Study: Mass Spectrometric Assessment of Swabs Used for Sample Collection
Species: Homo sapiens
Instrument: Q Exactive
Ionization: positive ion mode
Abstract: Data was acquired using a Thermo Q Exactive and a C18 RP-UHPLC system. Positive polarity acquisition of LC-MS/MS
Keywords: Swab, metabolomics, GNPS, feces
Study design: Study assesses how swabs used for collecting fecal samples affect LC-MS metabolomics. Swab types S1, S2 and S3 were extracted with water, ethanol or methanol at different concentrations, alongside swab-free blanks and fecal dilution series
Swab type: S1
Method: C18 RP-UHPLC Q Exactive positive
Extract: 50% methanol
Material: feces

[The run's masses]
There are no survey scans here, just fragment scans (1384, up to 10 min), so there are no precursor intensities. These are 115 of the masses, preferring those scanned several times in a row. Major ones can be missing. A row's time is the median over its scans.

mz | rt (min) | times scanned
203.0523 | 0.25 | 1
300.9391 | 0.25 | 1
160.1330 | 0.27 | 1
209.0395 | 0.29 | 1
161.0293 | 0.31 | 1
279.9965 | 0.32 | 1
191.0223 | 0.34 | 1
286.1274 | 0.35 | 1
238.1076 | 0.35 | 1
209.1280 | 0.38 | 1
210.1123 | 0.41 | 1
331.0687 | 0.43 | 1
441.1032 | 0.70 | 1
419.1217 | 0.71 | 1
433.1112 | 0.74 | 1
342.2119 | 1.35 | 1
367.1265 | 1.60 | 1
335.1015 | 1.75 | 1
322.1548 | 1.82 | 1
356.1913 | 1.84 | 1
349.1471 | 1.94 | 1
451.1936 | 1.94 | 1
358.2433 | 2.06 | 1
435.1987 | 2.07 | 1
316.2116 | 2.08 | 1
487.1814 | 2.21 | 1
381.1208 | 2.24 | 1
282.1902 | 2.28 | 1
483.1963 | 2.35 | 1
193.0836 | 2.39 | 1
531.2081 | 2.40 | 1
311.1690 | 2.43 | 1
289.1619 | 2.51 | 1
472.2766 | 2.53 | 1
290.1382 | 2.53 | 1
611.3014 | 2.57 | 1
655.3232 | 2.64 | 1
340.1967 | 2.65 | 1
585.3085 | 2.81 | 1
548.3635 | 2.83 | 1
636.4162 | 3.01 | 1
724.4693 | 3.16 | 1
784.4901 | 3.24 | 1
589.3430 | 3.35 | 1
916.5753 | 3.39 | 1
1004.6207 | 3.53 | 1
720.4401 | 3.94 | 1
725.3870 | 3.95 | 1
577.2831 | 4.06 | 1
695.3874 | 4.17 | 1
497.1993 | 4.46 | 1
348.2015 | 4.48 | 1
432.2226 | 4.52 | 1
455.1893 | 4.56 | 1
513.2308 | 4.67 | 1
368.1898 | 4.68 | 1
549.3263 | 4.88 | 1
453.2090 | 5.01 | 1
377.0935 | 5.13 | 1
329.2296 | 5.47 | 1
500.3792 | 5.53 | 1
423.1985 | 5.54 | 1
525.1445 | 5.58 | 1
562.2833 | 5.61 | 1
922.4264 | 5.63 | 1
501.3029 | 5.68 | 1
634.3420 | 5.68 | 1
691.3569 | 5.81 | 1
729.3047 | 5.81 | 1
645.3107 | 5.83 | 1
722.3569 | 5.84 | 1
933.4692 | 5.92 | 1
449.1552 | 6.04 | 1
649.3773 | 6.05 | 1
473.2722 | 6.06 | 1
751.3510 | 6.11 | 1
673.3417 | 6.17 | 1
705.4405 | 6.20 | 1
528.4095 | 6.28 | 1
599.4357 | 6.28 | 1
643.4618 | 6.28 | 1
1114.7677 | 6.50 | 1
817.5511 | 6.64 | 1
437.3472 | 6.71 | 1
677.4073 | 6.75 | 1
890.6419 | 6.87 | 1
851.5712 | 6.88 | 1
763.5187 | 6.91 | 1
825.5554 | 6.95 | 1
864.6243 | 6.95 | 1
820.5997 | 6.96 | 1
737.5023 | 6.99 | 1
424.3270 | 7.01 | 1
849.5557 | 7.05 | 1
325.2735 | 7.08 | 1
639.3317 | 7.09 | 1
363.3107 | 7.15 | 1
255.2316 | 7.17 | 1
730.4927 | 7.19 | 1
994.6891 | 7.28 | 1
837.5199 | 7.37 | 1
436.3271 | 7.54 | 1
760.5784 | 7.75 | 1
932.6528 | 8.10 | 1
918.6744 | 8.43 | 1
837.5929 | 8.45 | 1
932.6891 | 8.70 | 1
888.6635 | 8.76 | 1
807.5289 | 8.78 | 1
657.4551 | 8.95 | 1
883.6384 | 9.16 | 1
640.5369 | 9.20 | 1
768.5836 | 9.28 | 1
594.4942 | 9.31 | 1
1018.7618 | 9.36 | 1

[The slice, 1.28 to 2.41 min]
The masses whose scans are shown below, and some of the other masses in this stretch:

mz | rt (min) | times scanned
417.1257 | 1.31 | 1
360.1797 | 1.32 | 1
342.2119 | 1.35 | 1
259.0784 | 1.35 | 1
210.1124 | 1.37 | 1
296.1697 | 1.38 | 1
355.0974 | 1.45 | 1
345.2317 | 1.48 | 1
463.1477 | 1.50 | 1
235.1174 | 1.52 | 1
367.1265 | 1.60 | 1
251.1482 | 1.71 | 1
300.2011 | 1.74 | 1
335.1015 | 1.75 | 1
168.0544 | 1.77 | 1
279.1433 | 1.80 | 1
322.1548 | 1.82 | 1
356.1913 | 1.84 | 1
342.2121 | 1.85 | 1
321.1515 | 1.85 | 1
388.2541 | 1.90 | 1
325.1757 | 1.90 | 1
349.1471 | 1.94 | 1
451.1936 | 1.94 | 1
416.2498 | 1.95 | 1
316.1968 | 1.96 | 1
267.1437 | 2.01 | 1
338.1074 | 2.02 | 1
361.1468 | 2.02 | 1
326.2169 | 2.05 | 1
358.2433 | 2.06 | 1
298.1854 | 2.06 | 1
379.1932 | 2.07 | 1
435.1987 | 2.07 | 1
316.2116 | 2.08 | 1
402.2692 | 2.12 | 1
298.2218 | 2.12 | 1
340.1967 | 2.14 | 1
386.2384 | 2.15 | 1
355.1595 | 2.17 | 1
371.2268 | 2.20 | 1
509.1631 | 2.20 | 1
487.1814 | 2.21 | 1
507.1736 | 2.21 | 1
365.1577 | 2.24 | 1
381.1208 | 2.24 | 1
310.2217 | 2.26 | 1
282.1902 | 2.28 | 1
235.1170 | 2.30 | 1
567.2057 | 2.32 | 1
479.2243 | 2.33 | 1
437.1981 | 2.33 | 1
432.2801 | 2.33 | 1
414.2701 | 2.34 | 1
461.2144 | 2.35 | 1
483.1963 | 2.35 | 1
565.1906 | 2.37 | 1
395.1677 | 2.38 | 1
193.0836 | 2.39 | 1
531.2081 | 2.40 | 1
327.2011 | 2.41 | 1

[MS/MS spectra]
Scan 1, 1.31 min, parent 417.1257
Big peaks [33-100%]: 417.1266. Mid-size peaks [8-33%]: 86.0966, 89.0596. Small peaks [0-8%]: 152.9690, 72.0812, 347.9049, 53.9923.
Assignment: Fragments with one fitting formula: 89.0596 C4H9O2+, 86.0966 C5H12N+, 72.0812 C4H10N+. Formula: undetermined. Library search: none.

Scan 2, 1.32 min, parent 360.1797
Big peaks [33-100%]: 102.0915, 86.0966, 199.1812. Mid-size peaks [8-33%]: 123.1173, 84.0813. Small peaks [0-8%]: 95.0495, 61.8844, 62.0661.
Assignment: Fragments with one fitting formula: 123.1173 C9H15+, 102.0915 C5H12NO+, 95.0495 C6H7O+, 86.0966 C5H12N+, 84.0813 C5H10N+. Formula: undetermined. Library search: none.

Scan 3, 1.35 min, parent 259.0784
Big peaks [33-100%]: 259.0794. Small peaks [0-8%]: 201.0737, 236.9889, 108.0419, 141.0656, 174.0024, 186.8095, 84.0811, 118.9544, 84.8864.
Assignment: Fragments with one fitting formula: 141.0656 C6H9N2O2+. Formula: undetermined. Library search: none.

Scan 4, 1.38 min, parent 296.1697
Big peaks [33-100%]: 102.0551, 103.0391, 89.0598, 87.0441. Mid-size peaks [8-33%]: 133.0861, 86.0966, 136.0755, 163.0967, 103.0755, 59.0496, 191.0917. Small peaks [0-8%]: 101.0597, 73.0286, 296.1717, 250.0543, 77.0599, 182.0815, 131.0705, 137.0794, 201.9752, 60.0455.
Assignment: Ion C12H26NO7+, likely [M+H]+ of C12H25NO7; structure open. (p = 0.90).
Peak formulas, by exact mass: 59.0496: C3H7O+; 73.0286: C3H5O2+; 86.0966: C5H12N+; 87.0441: C4H7O2+; 89.0598: C4H9O2+; 101.0597: C5H9O2+; 102.0551: C4H8NO2+; 103.0391: C4H7O3+; 103.0755: C5H11O2+; 136.0755: C8H10NO+; 163.0967: C7H15O4+; 191.0917: C8H15O5+; 296.1717: C12H26NO7+ (precursor)
Ranked candidates for C12H25NO7 [M+H]+: 0.07 NCC(=O)OCCOCCOCCOCCOCCO (in silico); 0.04 NC(=O)COCCOCCOCCOCCOCCO; 0.89 something else

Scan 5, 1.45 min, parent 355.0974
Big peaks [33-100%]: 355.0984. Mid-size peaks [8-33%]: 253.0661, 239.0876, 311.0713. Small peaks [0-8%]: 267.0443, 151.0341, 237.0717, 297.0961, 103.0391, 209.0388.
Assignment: Fragments with one fitting formula: 103.0391 C4H7O3+. Candidate ion formulas, none certain: C20H16FO5+ 0.42. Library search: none.

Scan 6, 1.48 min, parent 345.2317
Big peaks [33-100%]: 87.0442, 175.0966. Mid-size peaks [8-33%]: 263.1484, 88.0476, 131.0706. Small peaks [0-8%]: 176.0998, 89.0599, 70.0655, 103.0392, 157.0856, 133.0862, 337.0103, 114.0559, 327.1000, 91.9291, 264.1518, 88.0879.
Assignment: Fragments with one fitting formula: 131.0706 C6H11O3+, 87.0442 C4H7O2+. Formula: undetermined. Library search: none.

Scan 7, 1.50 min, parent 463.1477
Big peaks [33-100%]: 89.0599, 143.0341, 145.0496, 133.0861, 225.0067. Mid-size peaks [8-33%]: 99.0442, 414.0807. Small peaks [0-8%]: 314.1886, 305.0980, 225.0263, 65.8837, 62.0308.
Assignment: Tentatively O=C(O)CC(C(=O)OCCOCCOCCOCCOCCOCCO)S(=O)(=O)O or a related isomer (C16H30O13S, [M+H]+). (p = 0.52).
Peak formulas, by exact mass: 89.0599: C4H9O2+; 99.0442: C5H7O2+; 143.0341: C6H7O4+; 145.0496: C6H9O4+; 225.0067: C6H9O7S+
Ranked candidates for C16H30O13S [M+H]+: 0.32 O=C(O)CC(C(=O)OCCOCCOCCOCCOCCOCCO)S(=O)(=O)O; 0.03 O=C(CC(C(=O)O)S(=O)(=O)O)OCCOCCOCCOCCOCCOCCO (in silico); 0.65 something else

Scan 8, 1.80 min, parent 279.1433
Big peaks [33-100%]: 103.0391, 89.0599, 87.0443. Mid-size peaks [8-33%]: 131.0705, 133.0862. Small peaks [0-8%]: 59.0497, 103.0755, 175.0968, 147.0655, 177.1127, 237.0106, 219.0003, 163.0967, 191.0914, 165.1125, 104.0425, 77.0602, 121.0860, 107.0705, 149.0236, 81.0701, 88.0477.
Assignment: Ion C12H23O7+, likely [M+H]+ of C12H22O7; structure open. (p = 0.70).
Peak formulas, by exact mass: 59.0497: C3H7O+; 87.0443: C4H7O2+; 89.0599: C4H9O2+; 103.0391: C4H7O3+; 103.0755: C5H11O2+; 131.0705: C6H11O3+; 147.0655: C6H11O4+; 175.0968: C8H15O4+
Ranked candidates for C12H22O7 [M+H]+: 0.44 1,4,7,10,13,16-hexaoxacyclooctadecan-2-one, O=C1COCCOCCOCCOCCOCCO1; 0.03 C1=COCCOOCCOCCOCCOCCO1 (in silico); 0.53 something else

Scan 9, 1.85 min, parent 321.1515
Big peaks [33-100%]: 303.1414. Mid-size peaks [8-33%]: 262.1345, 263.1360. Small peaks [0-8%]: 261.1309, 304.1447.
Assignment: Ion formula probably C12H26NaO8+. (p = 0.60).
Peak formulas, by exact mass: 261.1309: C10H22NaO6+ (loss of C2H4O2); 303.1414: C12H24NaO7+ (loss of H2O)

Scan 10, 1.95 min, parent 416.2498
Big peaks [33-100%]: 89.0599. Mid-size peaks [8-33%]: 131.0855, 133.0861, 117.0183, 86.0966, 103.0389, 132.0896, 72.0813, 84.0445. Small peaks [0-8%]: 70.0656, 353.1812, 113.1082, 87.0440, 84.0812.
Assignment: Ion C18H34N5O6+, likely [M+H]+ of C18H33N5O6; structure open. A better scan would help confirm this. (p = 0.88).
Peak formulas, by exact mass: 70.0656: C4H8N+; 72.0813: C4H10N+; 84.0445: C4H6NO+; 84.0812: C5H10N+; 86.0966: C5H12N+; 87.0440: C4H7O2+; 89.0599: C4H9O2+; 103.0389: C4H7O3+; 113.1082: C6H13N2+; 117.0183: C4H5O4+; 131.0855: C10H11+; 353.1812: C16H25N4O5+

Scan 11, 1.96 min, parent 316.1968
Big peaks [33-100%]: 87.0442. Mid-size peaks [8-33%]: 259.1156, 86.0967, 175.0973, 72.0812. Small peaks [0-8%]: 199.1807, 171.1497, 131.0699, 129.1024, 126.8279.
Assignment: Ion formula probably C12H30NO8+. This ion alone may not settle the call. (p = 0.64).
Peak formulas, by exact mass: 72.0812: C4H10N+; 86.0967: C5H12N+; 87.0442: C4H7O2+; 131.0699: C6H11O3+

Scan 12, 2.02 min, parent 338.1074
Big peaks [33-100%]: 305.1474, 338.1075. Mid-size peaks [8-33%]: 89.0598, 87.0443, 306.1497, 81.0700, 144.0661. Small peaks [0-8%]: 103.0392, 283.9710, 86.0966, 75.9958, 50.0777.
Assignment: Fragments with one fitting formula: 144.0661 C6H10NO3+, 103.0392 C4H7O3+, 89.0598 C4H9O2+, 87.0443 C4H7O2+, 81.0700 C6H9+. Formula: undetermined. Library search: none.

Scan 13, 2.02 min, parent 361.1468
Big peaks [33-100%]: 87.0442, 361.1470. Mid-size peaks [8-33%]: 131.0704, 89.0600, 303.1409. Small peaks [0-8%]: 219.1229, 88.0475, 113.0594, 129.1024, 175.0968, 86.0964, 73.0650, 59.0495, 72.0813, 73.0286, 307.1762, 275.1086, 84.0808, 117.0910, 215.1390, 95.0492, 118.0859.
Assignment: Ion formula probably C14H26NaO9+. (p = 0.60).
Peak formulas, by exact mass: 87.0442: C4H7O2+; 89.0600: C4H9O2+; 113.0594: C6H9O2+; 131.0704: C6H11O3+; 175.0968: C8H15O4+; 219.1229: C10H19O5+; 303.1409: C12H24NaO7+ (loss of C2H2O2); 361.1470: C14H26NaO9+ (precursor)
Ranked candidates for C14H26O9 [M+Na]+: 0.48 CC(=O)OCCOCCOCCOCCOCCOCC(=O)O; 0.52 something else

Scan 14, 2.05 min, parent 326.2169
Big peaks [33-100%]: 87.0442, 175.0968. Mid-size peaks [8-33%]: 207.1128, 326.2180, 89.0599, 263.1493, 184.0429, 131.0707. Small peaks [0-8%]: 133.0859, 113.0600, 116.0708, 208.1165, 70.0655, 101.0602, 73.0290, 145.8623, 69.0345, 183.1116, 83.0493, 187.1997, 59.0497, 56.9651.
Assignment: Ion C14H32NO7+, likely [M+NH4]+ of C14H28O7; structure open. (p = 0.89).
Peak formulas, by exact mass: 87.0442: C4H7O2+; 89.0599: C4H9O2+; 131.0707: C6H11O3+; 175.0968: C8H15O4+; 263.1493: C12H23O6+; 326.2180: C14H32NO7+ (precursor)
Ranked candidates for C14H28O7 [M+NH4]+: 0.13 CCOCCOCCOCCOCCOCCOC(C)=O; 0.04 CCOC(COCCOCCOCCOC(C)=O)OCC (in silico); 0.03 21-Crown-7, C1COCCOCCOCCOCCOCCOCCO1; 0.80 something else

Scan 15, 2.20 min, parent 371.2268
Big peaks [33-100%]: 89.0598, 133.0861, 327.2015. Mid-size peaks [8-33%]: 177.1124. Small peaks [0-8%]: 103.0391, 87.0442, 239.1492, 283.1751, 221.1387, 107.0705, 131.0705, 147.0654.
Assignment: Tentatively Octaethylene glycol, OCCOCCOCCOCCOCCOCCOCCOCCO (C16H34O9, [M+H]+). (p = 0.64).
Peak formulas, by exact mass: 87.0442: C4H7O2+; 89.0598: C4H9O2+; 103.0391: C4H7O3+; 327.2015: C14H31O8+ (loss of C2H4O)
Ranked candidates for C16H34O9 [M+H]+: 0.64 Octaethylene glycol, OCCOCCOCCOCCOCCOCCOCCOCCO; 0.36 something else

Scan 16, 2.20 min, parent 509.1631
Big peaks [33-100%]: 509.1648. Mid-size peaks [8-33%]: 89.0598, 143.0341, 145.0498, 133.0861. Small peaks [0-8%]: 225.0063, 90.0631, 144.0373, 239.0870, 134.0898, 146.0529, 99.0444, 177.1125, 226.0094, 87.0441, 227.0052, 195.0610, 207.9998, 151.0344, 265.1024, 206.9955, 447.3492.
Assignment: Fragments with one fitting formula: 145.0498 C6H9O4+, 143.0341 C6H7O4+, 99.0444 C5H7O2+, 89.0598 C4H9O2+, 87.0441 C4H7O2+. Formula: undetermined. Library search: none.

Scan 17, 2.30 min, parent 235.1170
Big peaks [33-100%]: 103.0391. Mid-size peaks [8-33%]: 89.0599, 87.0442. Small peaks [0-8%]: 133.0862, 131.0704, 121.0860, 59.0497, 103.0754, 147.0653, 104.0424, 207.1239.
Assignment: Ion C10H19O6+, likely [M+H]+ of C10H18O6; structure open. (p = 0.72).
Peak formulas, by exact mass: 87.0442: C4H7O2+; 89.0599: C4H9O2+; 103.0391: C4H7O3+; 131.0704: C6H11O3+
Ranked candidates: 0.12 O=C1COCCOCCOCCOCCO1 as [M+H]+ (in silico); 0.05 O=C(CO)OCCOCCOCCOCCO as [M+H-H2O]+; 0.83 something else

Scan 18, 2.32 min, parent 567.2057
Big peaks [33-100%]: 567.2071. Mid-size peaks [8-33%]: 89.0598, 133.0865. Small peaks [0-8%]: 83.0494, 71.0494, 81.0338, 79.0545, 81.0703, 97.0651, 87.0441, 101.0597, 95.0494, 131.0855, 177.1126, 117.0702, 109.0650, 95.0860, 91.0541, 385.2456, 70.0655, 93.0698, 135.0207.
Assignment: Fragments with one fitting formula: 131.0855 C10H11+, 117.0702 C9H9+, 109.0650 C7H9O+, 101.0597 C5H9O2+, 97.0651 C6H9O+, 95.0860 C7H11+, 95.0494 C6H7O+, 93.0698 C7H9+, 91.0541 C7H7+, 89.0598 C4H9O2+, 87.0441 C4H7O2+, 83.0494 C5H7O+, 81.0703 C6H9+, 81.0338 C5H5O+, 79.0545 C6H7+, 71.0494 C4H7O+, 70.0655 C4H8N+. Formula: undetermined. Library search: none.

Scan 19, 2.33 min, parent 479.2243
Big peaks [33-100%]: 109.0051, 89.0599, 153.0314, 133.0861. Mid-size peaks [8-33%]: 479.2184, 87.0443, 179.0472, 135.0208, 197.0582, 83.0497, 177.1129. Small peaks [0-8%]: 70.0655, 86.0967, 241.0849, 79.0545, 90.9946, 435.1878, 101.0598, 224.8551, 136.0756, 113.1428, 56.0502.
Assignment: Ion formula probably C18H40O12P+. (p = 0.90).
Peak formulas, by exact mass: 83.0497: C5H7O+; 87.0443: C4H7O2+; 89.0599: C4H9O2+; 109.0051: C2H6O3P+; 135.0208: C4H8O3P+; 153.0314: C4H10O4P+; 179.0472: C6H12O4P+; 197.0582: C6H14O5P+

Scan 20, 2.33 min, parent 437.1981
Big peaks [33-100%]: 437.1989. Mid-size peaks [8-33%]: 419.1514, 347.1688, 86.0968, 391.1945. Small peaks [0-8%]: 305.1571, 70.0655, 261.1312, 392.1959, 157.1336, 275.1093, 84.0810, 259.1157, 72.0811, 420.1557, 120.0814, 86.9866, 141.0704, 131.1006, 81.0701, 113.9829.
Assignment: Precursor loses CH2O2 to 391.1945, C5H8O4 to 305.1571. Fragments with one fitting formula: 157.1336 C8H17N2O+, 141.0704 C11H9+, 120.0814 C8H10N+, 86.0968 C5H12N+, 84.0810 C5H10N+, 81.0701 C6H9+, 72.0811 C4H10N+, 70.0655 C4H8N+. Formula: undetermined. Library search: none.

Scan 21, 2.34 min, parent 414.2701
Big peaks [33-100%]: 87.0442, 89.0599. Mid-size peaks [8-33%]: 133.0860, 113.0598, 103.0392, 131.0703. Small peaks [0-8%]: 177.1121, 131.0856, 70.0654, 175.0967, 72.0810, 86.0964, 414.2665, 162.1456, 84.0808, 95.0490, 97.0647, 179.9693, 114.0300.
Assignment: Candidate ion formulas, none certain: C18H40NO9+ 0.53. Under C18H40NO9+: assigned product ions: 175.0967 C8H15O4+, 131.0856 C10H11+, 131.0703 C6H11O3+, 113.0598 C6H9O2+, 103.0392 C4H7O3+, 89.0599 C4H9O2+, 87.0442 C4H7O2+. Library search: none.

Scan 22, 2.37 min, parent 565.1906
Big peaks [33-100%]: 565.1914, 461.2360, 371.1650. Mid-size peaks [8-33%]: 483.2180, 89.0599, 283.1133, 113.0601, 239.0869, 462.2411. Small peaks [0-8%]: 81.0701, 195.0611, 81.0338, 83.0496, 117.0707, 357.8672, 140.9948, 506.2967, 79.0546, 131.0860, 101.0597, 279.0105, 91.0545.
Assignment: Ion formula probably C25H34NaO13+. A better scan would help confirm this.

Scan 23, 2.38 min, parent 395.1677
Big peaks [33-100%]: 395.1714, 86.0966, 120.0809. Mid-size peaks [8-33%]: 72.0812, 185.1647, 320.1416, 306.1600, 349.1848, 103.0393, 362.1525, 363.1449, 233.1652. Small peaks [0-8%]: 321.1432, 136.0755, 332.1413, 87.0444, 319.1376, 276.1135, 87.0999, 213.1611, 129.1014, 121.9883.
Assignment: Fragments with one fitting formula: 136.0755 C8H10NO+, 120.0809 C8H10N+, 103.0393 C4H7O3+, 87.0444 C4H7O2+, 86.0966 C5H12N+, 72.0812 C4H10N+. Formula: undetermined. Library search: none.

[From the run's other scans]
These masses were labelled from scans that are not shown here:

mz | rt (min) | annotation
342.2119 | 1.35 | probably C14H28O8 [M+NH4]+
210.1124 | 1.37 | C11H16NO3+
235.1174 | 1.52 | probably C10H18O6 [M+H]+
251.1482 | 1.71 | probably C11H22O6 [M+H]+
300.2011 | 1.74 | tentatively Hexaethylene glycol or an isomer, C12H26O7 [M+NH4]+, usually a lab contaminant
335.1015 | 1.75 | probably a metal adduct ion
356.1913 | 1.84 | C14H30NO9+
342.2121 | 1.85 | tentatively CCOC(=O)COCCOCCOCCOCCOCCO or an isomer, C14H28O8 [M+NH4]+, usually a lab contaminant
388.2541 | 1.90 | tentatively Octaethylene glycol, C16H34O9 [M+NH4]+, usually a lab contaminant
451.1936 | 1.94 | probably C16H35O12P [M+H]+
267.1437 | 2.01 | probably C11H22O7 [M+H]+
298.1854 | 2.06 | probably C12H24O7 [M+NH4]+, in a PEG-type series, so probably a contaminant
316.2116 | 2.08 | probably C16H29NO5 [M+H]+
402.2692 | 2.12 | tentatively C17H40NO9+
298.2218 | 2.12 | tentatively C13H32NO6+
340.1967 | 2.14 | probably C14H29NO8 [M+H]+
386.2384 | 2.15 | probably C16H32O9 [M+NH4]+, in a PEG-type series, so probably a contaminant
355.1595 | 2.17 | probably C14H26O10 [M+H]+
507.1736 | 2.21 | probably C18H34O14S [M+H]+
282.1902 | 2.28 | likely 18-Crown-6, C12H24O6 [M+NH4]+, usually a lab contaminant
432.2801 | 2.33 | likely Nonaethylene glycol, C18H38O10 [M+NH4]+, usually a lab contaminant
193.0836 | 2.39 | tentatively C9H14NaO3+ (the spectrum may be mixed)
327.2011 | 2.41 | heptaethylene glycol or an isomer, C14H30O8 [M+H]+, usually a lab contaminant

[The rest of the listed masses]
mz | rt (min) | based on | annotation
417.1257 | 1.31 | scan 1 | no label
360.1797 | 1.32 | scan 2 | no label
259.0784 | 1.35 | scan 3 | no label
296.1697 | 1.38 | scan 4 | probably C12H25NO7 [M+H]+
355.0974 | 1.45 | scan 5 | no label
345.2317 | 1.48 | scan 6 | no label
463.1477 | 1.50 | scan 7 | tentatively O=C(O)CC(C(=O)OCCOCCOCCOCCOCCOCCO)S(=O)(=O)O or an isomer, C16H30O13S [M+H]+, usually a lab contaminant
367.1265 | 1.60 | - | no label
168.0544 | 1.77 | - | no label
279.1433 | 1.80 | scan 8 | probably C12H22O7 [M+H]+
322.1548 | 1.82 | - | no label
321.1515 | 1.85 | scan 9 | tentatively C12H26NaO8+
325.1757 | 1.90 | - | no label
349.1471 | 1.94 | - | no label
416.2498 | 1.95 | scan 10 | probably C18H33N5O6 [M+H]+
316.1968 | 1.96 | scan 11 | tentatively C12H30NO8+
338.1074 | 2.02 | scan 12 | no label
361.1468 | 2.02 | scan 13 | tentatively C14H26NaO9+
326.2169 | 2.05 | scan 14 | probably C14H28O7 [M+NH4]+
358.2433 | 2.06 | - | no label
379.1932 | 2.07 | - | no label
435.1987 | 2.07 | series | likely an ethoxylated polymer, one of a series with steps of C2H4O
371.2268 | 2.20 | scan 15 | tentatively Octaethylene glycol, C16H34O9 [M+H]+, usually a lab contaminant
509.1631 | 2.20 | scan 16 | no label
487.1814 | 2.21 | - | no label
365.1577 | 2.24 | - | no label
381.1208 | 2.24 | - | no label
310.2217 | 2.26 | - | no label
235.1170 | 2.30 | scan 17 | probably C10H18O6 [M+H]+
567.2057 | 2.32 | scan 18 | no label
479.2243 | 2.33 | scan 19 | tentatively C18H40O12P+, in a PEG-type series, so probably a contaminant
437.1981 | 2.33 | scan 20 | no label
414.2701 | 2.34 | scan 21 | no label
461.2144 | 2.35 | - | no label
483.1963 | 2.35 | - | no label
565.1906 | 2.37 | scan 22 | tentatively C25H34NaO13+
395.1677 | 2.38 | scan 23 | no label
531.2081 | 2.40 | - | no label